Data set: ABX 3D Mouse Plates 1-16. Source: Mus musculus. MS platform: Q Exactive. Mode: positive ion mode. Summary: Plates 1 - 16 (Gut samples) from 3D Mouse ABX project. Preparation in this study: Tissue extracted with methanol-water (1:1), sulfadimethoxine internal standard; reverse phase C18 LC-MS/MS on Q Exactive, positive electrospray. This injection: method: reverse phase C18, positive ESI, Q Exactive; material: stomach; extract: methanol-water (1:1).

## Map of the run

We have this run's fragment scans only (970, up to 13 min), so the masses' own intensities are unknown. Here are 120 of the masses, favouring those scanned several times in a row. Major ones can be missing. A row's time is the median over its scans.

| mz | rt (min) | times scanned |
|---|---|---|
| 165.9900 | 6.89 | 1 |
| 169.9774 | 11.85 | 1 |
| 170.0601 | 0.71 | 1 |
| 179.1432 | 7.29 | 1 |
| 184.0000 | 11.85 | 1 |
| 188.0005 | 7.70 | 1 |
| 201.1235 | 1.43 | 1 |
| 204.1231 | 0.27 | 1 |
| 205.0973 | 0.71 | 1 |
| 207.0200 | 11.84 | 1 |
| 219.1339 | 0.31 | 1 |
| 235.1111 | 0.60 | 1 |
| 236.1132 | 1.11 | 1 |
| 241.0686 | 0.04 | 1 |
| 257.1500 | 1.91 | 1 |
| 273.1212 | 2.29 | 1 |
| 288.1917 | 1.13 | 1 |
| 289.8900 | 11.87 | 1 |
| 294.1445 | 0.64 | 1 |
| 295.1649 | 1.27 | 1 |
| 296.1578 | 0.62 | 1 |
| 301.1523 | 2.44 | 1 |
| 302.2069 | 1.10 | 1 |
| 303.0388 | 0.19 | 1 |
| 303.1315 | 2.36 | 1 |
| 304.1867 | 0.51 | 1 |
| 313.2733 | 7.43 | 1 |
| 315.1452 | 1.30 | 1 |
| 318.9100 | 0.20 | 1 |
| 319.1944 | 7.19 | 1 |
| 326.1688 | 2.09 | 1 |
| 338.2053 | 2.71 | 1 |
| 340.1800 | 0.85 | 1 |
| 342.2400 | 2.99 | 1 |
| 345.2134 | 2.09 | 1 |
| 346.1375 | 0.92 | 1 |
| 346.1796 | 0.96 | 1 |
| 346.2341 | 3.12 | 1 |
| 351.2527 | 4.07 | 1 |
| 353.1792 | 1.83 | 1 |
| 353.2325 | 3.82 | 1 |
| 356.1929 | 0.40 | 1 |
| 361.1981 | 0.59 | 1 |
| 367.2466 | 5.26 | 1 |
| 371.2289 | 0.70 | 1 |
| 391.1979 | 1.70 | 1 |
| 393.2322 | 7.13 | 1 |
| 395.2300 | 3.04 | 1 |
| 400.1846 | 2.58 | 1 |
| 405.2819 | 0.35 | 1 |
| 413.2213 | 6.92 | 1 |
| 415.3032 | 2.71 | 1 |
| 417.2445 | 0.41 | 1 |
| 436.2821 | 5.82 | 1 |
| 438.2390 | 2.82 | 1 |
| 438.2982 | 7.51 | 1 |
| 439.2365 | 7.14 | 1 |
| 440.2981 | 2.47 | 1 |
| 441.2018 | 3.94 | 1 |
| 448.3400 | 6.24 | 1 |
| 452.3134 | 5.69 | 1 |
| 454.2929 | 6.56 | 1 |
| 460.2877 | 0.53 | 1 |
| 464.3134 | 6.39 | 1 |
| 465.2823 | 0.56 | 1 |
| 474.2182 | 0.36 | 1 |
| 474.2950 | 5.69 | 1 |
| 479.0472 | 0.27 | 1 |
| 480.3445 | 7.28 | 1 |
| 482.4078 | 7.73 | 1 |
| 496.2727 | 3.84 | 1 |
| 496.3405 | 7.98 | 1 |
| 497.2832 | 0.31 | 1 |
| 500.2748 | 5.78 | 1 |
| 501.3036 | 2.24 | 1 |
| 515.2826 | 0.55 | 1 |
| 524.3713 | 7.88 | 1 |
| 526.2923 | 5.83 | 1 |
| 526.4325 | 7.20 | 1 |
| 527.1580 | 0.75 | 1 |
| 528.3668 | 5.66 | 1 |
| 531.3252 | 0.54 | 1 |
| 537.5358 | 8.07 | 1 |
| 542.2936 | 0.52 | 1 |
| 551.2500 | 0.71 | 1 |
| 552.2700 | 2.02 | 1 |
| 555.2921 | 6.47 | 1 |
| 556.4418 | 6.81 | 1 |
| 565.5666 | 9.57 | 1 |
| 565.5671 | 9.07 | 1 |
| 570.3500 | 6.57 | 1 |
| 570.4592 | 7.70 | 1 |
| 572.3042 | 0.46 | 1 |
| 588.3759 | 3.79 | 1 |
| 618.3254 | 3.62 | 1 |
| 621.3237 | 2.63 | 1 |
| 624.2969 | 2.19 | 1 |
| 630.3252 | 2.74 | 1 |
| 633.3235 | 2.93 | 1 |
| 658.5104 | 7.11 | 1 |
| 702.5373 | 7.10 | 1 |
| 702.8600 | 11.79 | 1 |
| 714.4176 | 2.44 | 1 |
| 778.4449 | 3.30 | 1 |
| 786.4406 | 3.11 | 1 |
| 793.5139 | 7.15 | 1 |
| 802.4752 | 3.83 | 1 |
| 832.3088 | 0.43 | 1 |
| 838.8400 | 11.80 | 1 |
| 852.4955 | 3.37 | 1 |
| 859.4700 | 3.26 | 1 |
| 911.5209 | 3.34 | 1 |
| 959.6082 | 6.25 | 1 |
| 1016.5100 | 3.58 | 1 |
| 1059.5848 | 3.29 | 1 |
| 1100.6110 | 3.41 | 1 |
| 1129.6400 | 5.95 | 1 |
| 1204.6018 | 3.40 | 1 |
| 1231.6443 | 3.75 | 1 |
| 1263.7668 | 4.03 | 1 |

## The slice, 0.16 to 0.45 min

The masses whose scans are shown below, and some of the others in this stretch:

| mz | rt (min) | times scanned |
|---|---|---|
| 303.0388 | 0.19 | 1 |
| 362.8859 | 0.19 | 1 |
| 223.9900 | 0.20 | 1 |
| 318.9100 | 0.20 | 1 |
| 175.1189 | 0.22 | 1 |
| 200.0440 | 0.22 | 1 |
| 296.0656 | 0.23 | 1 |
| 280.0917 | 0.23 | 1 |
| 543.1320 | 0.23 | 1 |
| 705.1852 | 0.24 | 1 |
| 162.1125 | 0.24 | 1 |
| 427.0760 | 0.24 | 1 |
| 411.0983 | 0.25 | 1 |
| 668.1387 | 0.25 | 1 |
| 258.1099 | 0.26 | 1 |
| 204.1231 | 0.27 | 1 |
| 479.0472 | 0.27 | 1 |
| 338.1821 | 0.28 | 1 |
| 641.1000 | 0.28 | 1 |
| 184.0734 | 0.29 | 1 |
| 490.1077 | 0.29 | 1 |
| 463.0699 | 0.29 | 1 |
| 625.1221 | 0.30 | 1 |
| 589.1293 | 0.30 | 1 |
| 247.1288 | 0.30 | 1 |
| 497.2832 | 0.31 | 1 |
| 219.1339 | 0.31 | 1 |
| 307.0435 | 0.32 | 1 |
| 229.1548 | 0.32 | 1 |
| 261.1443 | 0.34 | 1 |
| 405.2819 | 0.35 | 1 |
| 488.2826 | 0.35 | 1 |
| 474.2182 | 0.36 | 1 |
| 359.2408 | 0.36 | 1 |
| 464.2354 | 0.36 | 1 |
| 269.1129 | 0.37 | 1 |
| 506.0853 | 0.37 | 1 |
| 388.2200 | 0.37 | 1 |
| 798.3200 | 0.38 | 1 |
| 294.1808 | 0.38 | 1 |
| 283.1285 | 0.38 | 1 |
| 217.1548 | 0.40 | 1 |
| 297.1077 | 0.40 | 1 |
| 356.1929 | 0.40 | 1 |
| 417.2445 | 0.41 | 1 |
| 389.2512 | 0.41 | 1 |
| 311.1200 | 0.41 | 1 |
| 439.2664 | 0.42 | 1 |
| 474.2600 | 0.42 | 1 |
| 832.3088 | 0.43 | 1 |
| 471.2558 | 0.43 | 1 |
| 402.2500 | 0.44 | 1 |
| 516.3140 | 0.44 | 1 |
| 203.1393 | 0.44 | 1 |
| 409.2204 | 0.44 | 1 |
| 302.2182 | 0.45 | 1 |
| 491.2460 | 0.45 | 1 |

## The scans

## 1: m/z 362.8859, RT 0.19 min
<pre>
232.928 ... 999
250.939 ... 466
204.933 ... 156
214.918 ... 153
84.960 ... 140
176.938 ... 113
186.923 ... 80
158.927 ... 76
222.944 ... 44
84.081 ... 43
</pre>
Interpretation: Likely inorganic or metal-containing ion. (p = 0.80)

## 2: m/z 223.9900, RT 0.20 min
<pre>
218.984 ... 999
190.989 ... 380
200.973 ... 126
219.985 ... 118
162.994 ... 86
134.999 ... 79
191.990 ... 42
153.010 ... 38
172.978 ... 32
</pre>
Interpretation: Likely metal adduct ion. (p = 0.58)

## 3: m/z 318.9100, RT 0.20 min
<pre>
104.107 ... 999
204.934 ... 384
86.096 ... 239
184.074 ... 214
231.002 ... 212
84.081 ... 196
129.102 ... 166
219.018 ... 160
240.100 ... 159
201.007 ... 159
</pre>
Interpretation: Likely inorganic or metal-containing ion. A better scan would help confirm this. (p = 0.78)

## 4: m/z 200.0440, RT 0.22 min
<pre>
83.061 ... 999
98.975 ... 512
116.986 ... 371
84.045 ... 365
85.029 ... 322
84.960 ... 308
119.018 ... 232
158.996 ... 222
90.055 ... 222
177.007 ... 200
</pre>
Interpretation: Fragments with one fitting formula: 90.055 C3H8NO2+, 84.045 C4H6NO+. Often a marker: 84.045 (glutamate or glutamine fragment); isomers are possible. Formula: undetermined. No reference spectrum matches.

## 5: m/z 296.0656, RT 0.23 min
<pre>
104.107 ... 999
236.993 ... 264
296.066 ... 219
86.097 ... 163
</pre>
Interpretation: [M+K]+ of C8H20NO6P, probably Glycero-3-phosphocholine, C[N+](C)(C)CCOP(=O)([O-])OCC(O)CO. (p = 0.87).
Assigned peaks:
m/z 296.066 C8H20KNO6P+ (precursor)
m/z 236.993 C5H11KO6P+ (*CCOP(=O)([O-])OCC(O)CO)
m/z 104.107 C5H14NO+ choline
m/z 86.097 C5H12N+
Chance of each structure for C8H20NO6P [M+K]+:
Glycero-3-phosphocholine, C[N+](C)(C)CCOP(=O)([O-])OCC(O)CO (87%)
something else (13%)

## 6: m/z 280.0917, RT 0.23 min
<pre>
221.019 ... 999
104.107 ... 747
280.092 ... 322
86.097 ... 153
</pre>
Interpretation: Appears at about the same time as scan 5, and together they fit one molecule, C8H20NO6P, as [M+K]+ there and [M+Na]+ here. Glycero-3-phosphocholine, C[N+](C)(C)CCOP(=O)([O-])OCC(O)CO; C8H20NO6P, [M+Na]+. No standard was run. (p = 0.98).
Assigned peaks:
m/z 280.092 C8H20NNaO6P+ (precursor)
m/z 221.019 C5H11NaO6P+ (*CCOP(=O)([O-])OCC(O)CO)
m/z 104.107 C5H14NO+ choline
m/z 86.097 C5H12N+
Chance of each structure for C8H20NO6P [M+Na]+:
Glycero-3-phosphocholine, C[N+](C)(C)CCOP(=O)([O-])OCC(O)CO (98%)
something else (2%)

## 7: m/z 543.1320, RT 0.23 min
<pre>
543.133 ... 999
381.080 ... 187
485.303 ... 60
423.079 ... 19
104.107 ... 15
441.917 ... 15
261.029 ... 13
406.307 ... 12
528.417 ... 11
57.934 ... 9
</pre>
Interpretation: Ion C21H28NaO15+, likely [M+Na]+ of C21H28O15; structure open. A better scan would help confirm this. (p = 0.88).
Assigned peaks:
m/z 543.133 C21H28NaO15+ (precursor)
m/z 423.079 C15H19O14+
m/z 381.080 C15H18NaO10+

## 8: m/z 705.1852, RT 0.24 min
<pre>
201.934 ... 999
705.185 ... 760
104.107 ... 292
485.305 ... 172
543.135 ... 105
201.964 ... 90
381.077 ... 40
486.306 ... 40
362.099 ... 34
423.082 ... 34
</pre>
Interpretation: Ion formula C27H38NaO20+; adduct and structure open. A better scan would help confirm this. Some main peaks are unassigned, so the spectrum may be mixed.

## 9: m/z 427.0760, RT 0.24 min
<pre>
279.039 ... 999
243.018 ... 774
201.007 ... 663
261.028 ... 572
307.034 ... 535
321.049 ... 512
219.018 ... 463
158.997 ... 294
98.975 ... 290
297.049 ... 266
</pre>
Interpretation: Formula: undetermined. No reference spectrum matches.

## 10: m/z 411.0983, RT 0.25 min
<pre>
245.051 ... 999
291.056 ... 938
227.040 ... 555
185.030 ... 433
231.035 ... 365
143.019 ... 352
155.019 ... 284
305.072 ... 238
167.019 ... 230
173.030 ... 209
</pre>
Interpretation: Losses from the precursor: C6H12O6 to 231.035. Formula: undetermined. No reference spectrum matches.

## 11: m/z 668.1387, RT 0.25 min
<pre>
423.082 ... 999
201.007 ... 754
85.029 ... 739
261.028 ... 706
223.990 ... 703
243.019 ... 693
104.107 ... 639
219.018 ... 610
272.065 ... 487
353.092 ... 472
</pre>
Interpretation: Fragments with one fitting formula: 104.107 C5H14NO+, 85.029 C4H5O2+. Often a marker: 104.107 (choline); isomers are possible. Formula: undetermined. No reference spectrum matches.

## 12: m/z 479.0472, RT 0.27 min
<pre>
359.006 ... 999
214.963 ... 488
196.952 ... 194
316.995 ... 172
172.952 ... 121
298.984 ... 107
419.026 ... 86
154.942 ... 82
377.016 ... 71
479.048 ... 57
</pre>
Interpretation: Likely inorganic or metal-containing ion. A better scan would help confirm this. (p = 0.78)

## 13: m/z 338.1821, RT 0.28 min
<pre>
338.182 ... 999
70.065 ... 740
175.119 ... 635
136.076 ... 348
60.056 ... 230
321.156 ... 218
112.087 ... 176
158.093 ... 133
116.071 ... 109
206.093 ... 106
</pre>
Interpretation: [M+H]+ of C15H23N5O4; a weak lead is Arginyltyrosine, N=C(N)NCCCC(N)C(=O)NC(Cc1ccc(O)cc1)C(=O)O or something close to it. (p = 0.51).
Assigned peaks:
m/z 338.182 C15H24N5O4+ (precursor)
m/z 321.156 C15H21N4O4+ loss of NH3
m/z 206.093 C10H12N3O2+
m/z 175.119 C6H15N4O2+
m/z 158.093 C6H12N3O2+
m/z 136.076 C8H10NO+
m/z 116.071 C5H10NO2+
m/z 112.087 C5H10N3+
m/z 70.065 C4H8N+
Chance of each structure for C15H23N5O4 [M+H]+:
Arginyltyrosine, N=C(N)NCCCC(N)C(=O)NC(Cc1ccc(O)cc1)C(=O)O (25%)
Kyotorphin, N=C(N)NCCCC(NC(=O)C(N)Cc1ccc(O)cc1)C(=O)O (10%)
something else (65%)

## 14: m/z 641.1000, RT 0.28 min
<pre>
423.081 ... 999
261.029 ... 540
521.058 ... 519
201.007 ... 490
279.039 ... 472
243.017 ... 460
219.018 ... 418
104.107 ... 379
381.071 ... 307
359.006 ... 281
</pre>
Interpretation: Fragments with one fitting formula: 104.107 C5H14NO+. Often a marker: 104.107 (choline); isomers are possible. Formula: undetermined. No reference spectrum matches.

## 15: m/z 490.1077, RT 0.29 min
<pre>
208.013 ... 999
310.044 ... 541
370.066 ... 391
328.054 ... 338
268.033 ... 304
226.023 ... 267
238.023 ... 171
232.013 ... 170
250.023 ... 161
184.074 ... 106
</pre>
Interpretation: Losses from the precursor: C6H10O5 to 328.054, C6H12O6 to 310.044. Formula: undetermined. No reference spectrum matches.

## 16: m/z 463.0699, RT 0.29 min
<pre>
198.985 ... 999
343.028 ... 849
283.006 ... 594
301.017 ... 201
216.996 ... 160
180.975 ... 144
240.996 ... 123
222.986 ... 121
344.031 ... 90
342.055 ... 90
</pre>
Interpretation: Losses from the precursor: C6H10O5 to 301.017, C6H12O6 to 283.006. Formula: undetermined. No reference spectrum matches.

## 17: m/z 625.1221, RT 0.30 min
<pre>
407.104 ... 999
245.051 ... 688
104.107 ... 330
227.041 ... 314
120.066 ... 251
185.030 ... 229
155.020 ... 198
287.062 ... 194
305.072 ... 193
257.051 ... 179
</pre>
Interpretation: Fragments with one fitting formula: 120.066 C4H10NO3+, 104.107 C5H14NO+. Often a marker: 104.107 (choline); isomers are possible. Formula: undetermined. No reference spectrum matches.

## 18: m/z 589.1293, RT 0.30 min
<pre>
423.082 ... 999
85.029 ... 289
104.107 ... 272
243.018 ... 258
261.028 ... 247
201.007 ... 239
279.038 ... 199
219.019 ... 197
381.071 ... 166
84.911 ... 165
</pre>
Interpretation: Fragments with one fitting formula: 104.107 C5H14NO+, 85.029 C4H5O2+. Often a marker: 104.107 (choline); isomers are possible. Formula: undetermined. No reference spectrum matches.

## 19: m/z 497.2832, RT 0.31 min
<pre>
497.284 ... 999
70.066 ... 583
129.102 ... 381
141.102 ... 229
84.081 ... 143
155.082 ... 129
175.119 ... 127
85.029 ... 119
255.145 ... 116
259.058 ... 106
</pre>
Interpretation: [M+H]+ of C21H36N8O6; a weak lead is Enterostatin, CC(N)C(=O)N1CCCC1C(=O)NCC(=O)N1CCCC1C(=O)NC(CCCNC(=N)N)C(=O)O or something close to it. (p = 0.56). Class: Polypeptides.
Assigned peaks:
m/z 497.284 C21H37N8O6+ (precursor)
m/z 259.058 C10H7N6O3+
m/z 255.145 C11H19N4O3+
m/z 175.119 C6H15N4O2+
m/z 155.082 C7H11N2O2+
m/z 141.102 C7H13N2O+
m/z 129.102 C6H13N2O+
m/z 85.029 C4H5O2+
m/z 84.081 C5H10N+
m/z 70.066 C4H8N+

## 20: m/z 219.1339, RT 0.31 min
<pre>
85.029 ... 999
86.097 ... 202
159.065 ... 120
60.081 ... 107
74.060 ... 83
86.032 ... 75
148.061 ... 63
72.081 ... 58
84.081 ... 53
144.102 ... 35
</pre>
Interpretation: Ion C9H19N2O4+, likely [M+H]+ of C9H18N2O4; structure open. (p = 0.79).
Assigned peaks:
m/z 159.065 C7H11O4+ loss of C2H8N2
m/z 148.061 C5H10NO4+ loss of C4H9N
m/z 86.097 C5H12N+
m/z 85.029 C4H5O2+
m/z 84.081 C5H10N+
m/z 74.060 C3H8NO+
m/z 72.081 C4H10N+
m/z 60.081 C3H10N+

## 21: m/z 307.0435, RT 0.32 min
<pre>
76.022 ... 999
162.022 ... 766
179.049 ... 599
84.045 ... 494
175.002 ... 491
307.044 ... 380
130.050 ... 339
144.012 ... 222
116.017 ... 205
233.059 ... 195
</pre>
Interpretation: Losses from the precursor: C5H8O4 to 175.002. Fragments with one fitting formula: 130.050 C5H8NO3+, 84.045 C4H6NO+. Often a marker: 84.045 (glutamate or glutamine fragment); isomers are possible. Formula: undetermined. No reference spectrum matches.

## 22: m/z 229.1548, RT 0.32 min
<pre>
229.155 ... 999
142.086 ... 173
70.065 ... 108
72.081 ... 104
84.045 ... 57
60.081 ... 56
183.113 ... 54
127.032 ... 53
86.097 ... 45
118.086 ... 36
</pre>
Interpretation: [M]+ of C11H21N2O3, probably Tmap, CC(C(=O)N1CCCC1C(=O)[O-])[N+](C)(C)C. (p = 0.72).
Assigned peaks:
m/z 229.155 C11H21N2O3+ (precursor)
m/z 183.113 C9H15N2O2+ loss of C2H6O
m/z 142.086 C7H12NO2+ loss of C4H9NO
m/z 118.086 C5H12NO2+
m/z 86.097 C5H12N+
m/z 84.045 C4H6NO+
m/z 72.081 C4H10N+
m/z 70.065 C4H8N+ pyrrolinium (proline/pyrrolidine immonium)
m/z 60.081 C3H10N+ protonated trimethylamine
Chance of each structure for C11H20N2O3 [M]+:
Tmap, CC(C(=O)N1CCCC1C(=O)[O-])[N+](C)(C)C (72%)
something else (28%)

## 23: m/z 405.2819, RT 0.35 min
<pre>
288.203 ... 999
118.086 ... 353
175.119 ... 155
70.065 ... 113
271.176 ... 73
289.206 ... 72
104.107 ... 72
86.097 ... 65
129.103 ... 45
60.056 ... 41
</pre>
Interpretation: Ion formula probably C17H37N6O5+. This ion alone may not settle the call. (p = 0.78).
Assigned peaks:
m/z 288.203 C12H26N5O3+
m/z 271.176 C12H23N4O3+
m/z 175.119 C6H15N4O2+
m/z 129.103 C6H13N2O+
m/z 118.086 C5H12NO2+
m/z 104.107 C5H14NO+
m/z 86.097 C5H12N+
m/z 70.065 C4H8N+

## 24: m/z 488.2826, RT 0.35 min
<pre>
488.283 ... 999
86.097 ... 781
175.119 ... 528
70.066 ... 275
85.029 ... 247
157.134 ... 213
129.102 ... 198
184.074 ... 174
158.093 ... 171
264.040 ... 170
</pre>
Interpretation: Ion C20H38N7O7+, likely [M+H]+ of C20H37N7O7; structure open. A better scan would help confirm this. (p = 0.90).
Assigned peaks:
m/z 488.283 C20H38N7O7+ (precursor)
m/z 175.119 C6H15N4O2+
m/z 158.093 C6H12N3O2+
m/z 157.134 C8H17N2O+
m/z 129.102 C6H13N2O+
m/z 86.097 C5H12N+
m/z 85.029 C4H5O2+
m/z 70.066 C4H8N+

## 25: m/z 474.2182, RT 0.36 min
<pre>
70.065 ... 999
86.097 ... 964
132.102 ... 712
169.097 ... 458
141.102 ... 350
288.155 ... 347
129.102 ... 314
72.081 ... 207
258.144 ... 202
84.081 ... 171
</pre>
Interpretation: Fragments with one fitting formula: 169.097 C8H13N2O2+, 141.102 C7H13N2O+, 132.102 C6H14NO2+, 129.102 C6H13N2O+, 86.097 C5H12N+, 84.081 C5H10N+, 72.081 C4H10N+, 70.065 C4H8N+. Often a marker: 86.097 (leucine or isoleucine immonium), 84.081 (lysine or pipecolate immonium), 70.065 (proline immonium); isomers are possible. Formula: undetermined. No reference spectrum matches.

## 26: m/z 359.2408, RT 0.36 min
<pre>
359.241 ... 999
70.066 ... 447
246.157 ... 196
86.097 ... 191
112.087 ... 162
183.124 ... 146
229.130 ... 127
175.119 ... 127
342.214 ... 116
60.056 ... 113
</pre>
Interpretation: [M+H]+ of C15H30N6O4; a weak lead is Arg-Ala-Ile, CCC(C)C(NC(=O)C(C)NC(=O)C(N)CCCN=C(N)N)C(=O)O or something close to it. (p = 0.52).
Assigned peaks:
m/z 359.241 C15H31N6O4+ (precursor)
m/z 342.214 C15H28N5O4+ loss of NH3
m/z 246.157 C9H20N5O3+
m/z 229.130 C9H17N4O3+
m/z 183.124 C8H15N4O+
m/z 175.119 C6H15N4O2+
m/z 112.087 C5H10N3+
m/z 86.097 C5H12N+
m/z 70.066 C4H8N+
Chance of each structure for C15H30N6O4 [M+H]+:
Arg-Ala-Ile, CCC(C)C(NC(=O)C(C)NC(=O)C(N)CCCN=C(N)N)C(=O)O (27%)
Arg-Ala-Leu, CC(C)CC(NC(=O)C(C)NC(=O)C(N)CCCN=C(N)N)C(=O)O (4%)
something else (69%)

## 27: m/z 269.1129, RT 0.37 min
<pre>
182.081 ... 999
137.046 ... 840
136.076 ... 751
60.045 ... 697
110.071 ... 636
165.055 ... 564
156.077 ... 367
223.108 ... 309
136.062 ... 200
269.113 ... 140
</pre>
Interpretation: [M+H]+ of C12H16N2O5; a weak lead is Ser-Tyr, NC(CO)C(=O)NC(Cc1ccc(O)cc1)C(=O)O or something close to it. (p = 0.56). Class: Carboxylic acids and derivatives.
Assigned peaks:
m/z 269.113 C12H17N2O5+ (precursor)
m/z 223.108 C11H15N2O3+ loss of CH2O2
m/z 182.081 C9H12NO3+ loss of C3H5NO2
m/z 165.055 C9H9O3+
m/z 136.076 C8H10NO+
m/z 60.045 C2H6NO+

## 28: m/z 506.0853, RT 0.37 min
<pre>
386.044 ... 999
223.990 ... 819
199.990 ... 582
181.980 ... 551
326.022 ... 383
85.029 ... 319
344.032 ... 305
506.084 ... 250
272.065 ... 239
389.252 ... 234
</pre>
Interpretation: Losses from the precursor: C6H10O5 to 344.032, C6H12O6 to 326.022, C12H20O10 to 181.980. Fragments with one fitting formula: 85.029 C4H5O2+. Formula: undetermined. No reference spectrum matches.

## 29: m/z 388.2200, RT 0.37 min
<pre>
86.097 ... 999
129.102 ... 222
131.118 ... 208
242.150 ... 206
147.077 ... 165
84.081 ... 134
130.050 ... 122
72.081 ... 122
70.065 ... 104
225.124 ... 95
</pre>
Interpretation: [M+H]+ of C16H29N5O6; a weak lead is Leu-Gln-Gln, CC(C)CC(N)C(=O)NC(CCC(N)=O)C(=O)NC(CCC(N)=O)C(=O)O or something close to it. (p = 0.52).
Assigned peaks:
m/z 242.150 C11H20N3O3+
m/z 225.124 C11H17N2O3+
m/z 147.077 C5H11N2O3+
m/z 131.118 C6H15N2O+
m/z 130.050 C5H8NO3+
m/z 129.102 C6H13N2O+
m/z 86.097 C5H12N+
m/z 84.081 C5H10N+
m/z 72.081 C4H10N+
m/z 70.065 C4H8N+
Chance of each structure for C16H29N5O6 [M+H]+:
Leu-Gln-Gln, CC(C)CC(N)C(=O)NC(CCC(N)=O)C(=O)NC(CCC(N)=O)C(=O)O (18%)
something else (82%)

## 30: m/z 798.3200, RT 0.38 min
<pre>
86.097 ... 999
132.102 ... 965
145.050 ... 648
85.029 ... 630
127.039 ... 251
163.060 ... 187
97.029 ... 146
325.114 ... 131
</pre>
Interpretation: Ion formula probably C30H56NO23+. (p = 0.72).
Assigned peaks:
m/z 325.114 C12H21O10+
m/z 163.060 C6H11O5+
m/z 145.050 C6H9O4+
m/z 132.102 C6H14NO2+
m/z 127.039 C6H7O3+
m/z 97.029 C5H5O2+
m/z 86.097 C5H12N+
m/z 85.029 C4H5O2+

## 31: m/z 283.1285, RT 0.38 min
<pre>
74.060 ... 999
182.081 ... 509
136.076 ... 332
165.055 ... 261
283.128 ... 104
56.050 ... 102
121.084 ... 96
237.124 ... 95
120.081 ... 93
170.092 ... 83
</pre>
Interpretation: [M+H]+ of C13H18N2O5; probably Thr-Tyr, CC(O)C(N)C(=O)NC(Cc1ccc(O)cc1)C(=O)O or a near isomer. (p = 0.76).
Assigned peaks:
m/z 283.128 C13H19N2O5+ (precursor)
m/z 237.124 C12H17N2O3+ loss of CH2O2
m/z 182.081 C9H12NO3+
m/z 165.055 C9H9O3+
m/z 136.076 C8H10NO+
m/z 120.081 C8H10N+
m/z 74.060 C3H8NO+
m/z 56.050 C3H6N+

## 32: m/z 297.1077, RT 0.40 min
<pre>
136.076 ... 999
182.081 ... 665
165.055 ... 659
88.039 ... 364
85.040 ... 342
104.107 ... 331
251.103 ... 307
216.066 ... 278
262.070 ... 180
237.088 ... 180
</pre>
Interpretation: [M+H]+ of C13H16N2O6; probably Aspartyltyrosine, NC(CC(=O)O)C(=O)NC(Cc1ccc(O)cc1)C(=O)O or a near isomer. (p = 0.72).
Assigned peaks:
m/z 262.070 C13H12NO5+ loss of H2O + NH3
m/z 251.103 C12H15N2O4+ loss of CH2O2
m/z 237.088 C11H13N2O4+ loss of C2H4O2
m/z 216.066 C12H10NO3+
m/z 182.081 C9H12NO3+
m/z 165.055 C9H9O3+
m/z 136.076 C8H10NO+
m/z 88.039 C3H6NO2+
m/z 85.040 C3H5N2O+

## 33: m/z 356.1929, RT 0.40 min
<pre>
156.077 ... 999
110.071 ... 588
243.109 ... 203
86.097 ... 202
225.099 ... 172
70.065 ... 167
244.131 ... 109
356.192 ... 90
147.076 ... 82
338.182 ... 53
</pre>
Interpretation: [M+H]+ of C15H25N5O5; a weak lead is CC(C)CC(N)C(=O)NC(CO)C(=O)NC(Cc1cnc[nH]1)C(=O)O or something close to it. (p = 0.52).
Assigned peaks:
m/z 356.192 C15H26N5O5+ (precursor)
m/z 338.182 C15H24N5O4+ loss of H2O
m/z 243.109 C9H15N4O4+
m/z 225.099 C9H13N4O3+
m/z 156.077 C6H10N3O2+
m/z 147.076 C5H11N2O3+
m/z 110.071 C5H8N3+
m/z 86.097 C5H12N+
m/z 70.065 C4H8N+
Chance of each structure for C15H25N5O5 [M+H]+:
CC(C)CC(N)C(=O)NC(CO)C(=O)NC(Cc1cnc[nH]1)C(=O)O (9%)
CCC(C)C(N)C(=O)NC(CO)C(=O)NC(Cc1cnc[nH]1)C(=O)O (3%)
something else (88%)

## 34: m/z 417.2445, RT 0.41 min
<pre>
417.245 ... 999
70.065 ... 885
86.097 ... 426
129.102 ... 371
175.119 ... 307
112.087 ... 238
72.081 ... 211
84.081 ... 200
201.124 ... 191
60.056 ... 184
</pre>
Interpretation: Ion C17H33N6O6+, likely [M+H]+ of C17H32N6O6; structure open. (p = 0.92).
Assigned peaks:
m/z 417.245 C17H33N6O6+ (precursor)
m/z 201.124 C9H17N2O3+
m/z 175.119 C6H15N4O2+
m/z 129.102 C6H13N2O+
m/z 112.087 C5H10N3+
m/z 86.097 C5H12N+
m/z 84.081 C5H10N+
m/z 72.081 C4H10N+
m/z 70.065 C4H8N+

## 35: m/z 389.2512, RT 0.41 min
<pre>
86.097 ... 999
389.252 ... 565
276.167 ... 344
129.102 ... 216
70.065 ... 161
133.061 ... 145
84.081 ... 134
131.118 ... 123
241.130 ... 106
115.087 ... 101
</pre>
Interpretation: Ion C16H33N6O5+, likely [M+H]+ of C16H32N6O5; structure open. A better scan would help confirm this. (p = 0.79).
Assigned peaks:
m/z 389.252 C16H33N6O5+ (precursor)
m/z 276.167 C10H22N5O4+
m/z 241.130 C10H17N4O3+
m/z 133.061 C4H9N2O3+
m/z 131.118 C6H15N2O+
m/z 129.102 C6H13N2O+
m/z 115.087 C5H11N2O+
m/z 86.097 C5H12N+
m/z 84.081 C5H10N+
m/z 70.065 C4H8N+
Chance of each structure for C16H32N6O5 [M+H]+:
Lys-Asn-Lys, NCCCCC(N)C(=O)NC(CC(N)=O)C(=O)NC(CCCCN)C(=O)O (6%)
Asn-Lys-Lys, NCCCCC(NC(=O)C(CCCCN)NC(=O)C(N)CC(N)=O)C(=O)O (4%)
something else (90%)

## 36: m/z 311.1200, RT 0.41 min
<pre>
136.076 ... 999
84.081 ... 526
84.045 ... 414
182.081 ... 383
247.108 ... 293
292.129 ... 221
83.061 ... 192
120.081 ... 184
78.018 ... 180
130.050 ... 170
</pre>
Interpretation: Fragments with one fitting formula: 136.076 C8H10NO+, 130.050 C5H8NO3+, 120.081 C8H10N+, 84.081 C5H10N+, 84.045 C4H6NO+, 83.061 C4H7N2+. Often a marker: 136.076 (tyrosine immonium), 120.081 (phenylalanine immonium), 84.081 (lysine or pipecolate immonium); isomers are possible. Formula: undetermined. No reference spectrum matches.

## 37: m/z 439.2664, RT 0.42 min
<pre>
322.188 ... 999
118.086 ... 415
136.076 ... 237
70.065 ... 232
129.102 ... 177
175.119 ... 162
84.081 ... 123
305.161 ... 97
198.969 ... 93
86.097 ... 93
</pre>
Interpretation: Ion formula probably C20H35N6O5+. This ion alone may not settle the call. (p = 0.58).
Assigned peaks:
m/z 322.188 C15H24N5O3+
m/z 305.161 C15H21N4O3+
m/z 175.119 C6H15N4O2+
m/z 136.076 C8H10NO+
m/z 129.102 C6H13N2O+
m/z 118.086 C5H12NO2+
m/z 86.097 C5H12N+
m/z 84.081 C5H10N+
m/z 70.065 C4H8N+

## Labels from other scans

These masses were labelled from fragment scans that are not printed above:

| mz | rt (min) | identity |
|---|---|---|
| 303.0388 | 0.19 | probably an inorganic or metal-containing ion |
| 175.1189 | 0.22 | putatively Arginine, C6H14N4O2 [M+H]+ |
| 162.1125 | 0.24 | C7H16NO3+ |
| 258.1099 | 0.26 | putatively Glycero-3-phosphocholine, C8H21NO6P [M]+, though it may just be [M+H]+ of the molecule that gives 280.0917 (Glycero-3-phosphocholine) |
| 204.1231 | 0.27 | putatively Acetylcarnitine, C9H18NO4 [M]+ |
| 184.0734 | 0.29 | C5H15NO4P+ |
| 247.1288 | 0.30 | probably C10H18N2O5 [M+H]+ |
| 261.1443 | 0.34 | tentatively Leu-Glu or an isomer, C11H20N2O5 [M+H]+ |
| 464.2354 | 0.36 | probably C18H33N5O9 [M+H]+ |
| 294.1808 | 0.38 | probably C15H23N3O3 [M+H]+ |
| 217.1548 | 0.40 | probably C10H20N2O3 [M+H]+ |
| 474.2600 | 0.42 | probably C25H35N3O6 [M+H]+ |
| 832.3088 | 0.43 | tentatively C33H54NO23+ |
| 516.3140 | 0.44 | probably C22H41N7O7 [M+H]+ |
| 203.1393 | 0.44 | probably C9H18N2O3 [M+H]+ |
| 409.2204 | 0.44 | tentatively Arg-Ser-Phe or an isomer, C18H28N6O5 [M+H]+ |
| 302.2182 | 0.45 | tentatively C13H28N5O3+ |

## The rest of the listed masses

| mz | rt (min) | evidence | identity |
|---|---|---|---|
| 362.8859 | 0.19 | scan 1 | probably an inorganic or metal-containing ion |
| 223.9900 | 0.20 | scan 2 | probably a metal adduct ion |
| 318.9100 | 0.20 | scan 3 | probably an inorganic or metal-containing ion |
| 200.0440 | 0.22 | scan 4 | unlabelled |
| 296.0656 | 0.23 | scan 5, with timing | probably [M+K]+ of the molecule that gives 280.0917 (Glycero-3-phosphocholine) |
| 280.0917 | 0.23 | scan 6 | Glycero-3-phosphocholine, C8H20NO6P [M+Na]+ |
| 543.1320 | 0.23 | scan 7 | probably C21H28O15 [M+Na]+ |
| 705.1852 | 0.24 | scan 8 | probably C27H38NaO20+ (the spectrum may be mixed) |
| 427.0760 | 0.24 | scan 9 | unlabelled |
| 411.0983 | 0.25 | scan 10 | unlabelled |
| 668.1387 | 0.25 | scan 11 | unlabelled |
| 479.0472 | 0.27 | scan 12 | probably an inorganic or metal-containing ion |
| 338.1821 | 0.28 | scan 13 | tentatively Arginyltyrosine or an isomer, C15H23N5O4 [M+H]+ |
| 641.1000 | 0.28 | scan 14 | unlabelled |
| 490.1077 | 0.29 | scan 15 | unlabelled |
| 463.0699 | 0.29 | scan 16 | unlabelled |
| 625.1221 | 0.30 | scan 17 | unlabelled |
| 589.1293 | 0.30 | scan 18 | unlabelled |
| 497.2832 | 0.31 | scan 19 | tentatively Enterostatin or an isomer, C21H36N8O6 [M+H]+ |
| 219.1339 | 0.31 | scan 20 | probably C9H18N2O4 [M+H]+ |
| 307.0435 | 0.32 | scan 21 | unlabelled |
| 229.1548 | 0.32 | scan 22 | likely Tmap, C11H21N2O3 [M]+ |
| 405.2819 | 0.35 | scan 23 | tentatively C17H37N6O5+ |
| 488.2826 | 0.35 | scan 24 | probably C20H37N7O7 [M+H]+ |
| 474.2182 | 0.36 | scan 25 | unlabelled |
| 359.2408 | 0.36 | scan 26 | tentatively Arg-Ala-Ile or an isomer, C15H30N6O4 [M+H]+ |
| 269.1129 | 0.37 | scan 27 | tentatively Ser-Tyr or an isomer, C12H16N2O5 [M+H]+ |
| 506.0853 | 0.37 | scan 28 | unlabelled |
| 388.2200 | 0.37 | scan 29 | tentatively Leu-Gln-Gln or an isomer, C16H29N5O6 [M+H]+ |
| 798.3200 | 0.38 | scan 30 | tentatively C30H56NO23+ |
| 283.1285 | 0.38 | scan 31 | likely Thr-Tyr or an isomer, C13H18N2O5 [M+H]+ |
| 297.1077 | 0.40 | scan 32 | likely Aspartyltyrosine or an isomer, C13H16N2O6 [M+H]+ |
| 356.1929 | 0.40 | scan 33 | tentatively CC(C)CC(N)C(=O)NC(CO)C(=O)NC(Cc1cnc[nH]1)C(=O)O or an isomer, C15H25N5O5 [M+H]+ |
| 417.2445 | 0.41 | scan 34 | probably C17H32N6O6 [M+H]+ |
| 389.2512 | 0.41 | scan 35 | probably C16H32N6O5 [M+H]+ |
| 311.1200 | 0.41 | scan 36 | unlabelled |
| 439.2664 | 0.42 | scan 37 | tentatively C20H35N6O5+ |
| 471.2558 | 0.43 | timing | probably [M+H-NH3]+ of the molecule that gives 488.2826 (C20H37N7O7) |
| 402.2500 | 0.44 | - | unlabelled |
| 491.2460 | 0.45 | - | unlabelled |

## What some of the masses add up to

- At 0.23 min, 2 masses probably come from one molecule, Glycero-3-phosphocholine (C8H20NO6P): 280.0917 [M+Na]+ and 296.0656 [M+K]+.
- At 0.35 min, 2 masses probably come from one molecule, C20H37N7O7: 488.2826 [M+H]+ and 471.2558 [M+H-NH3]+.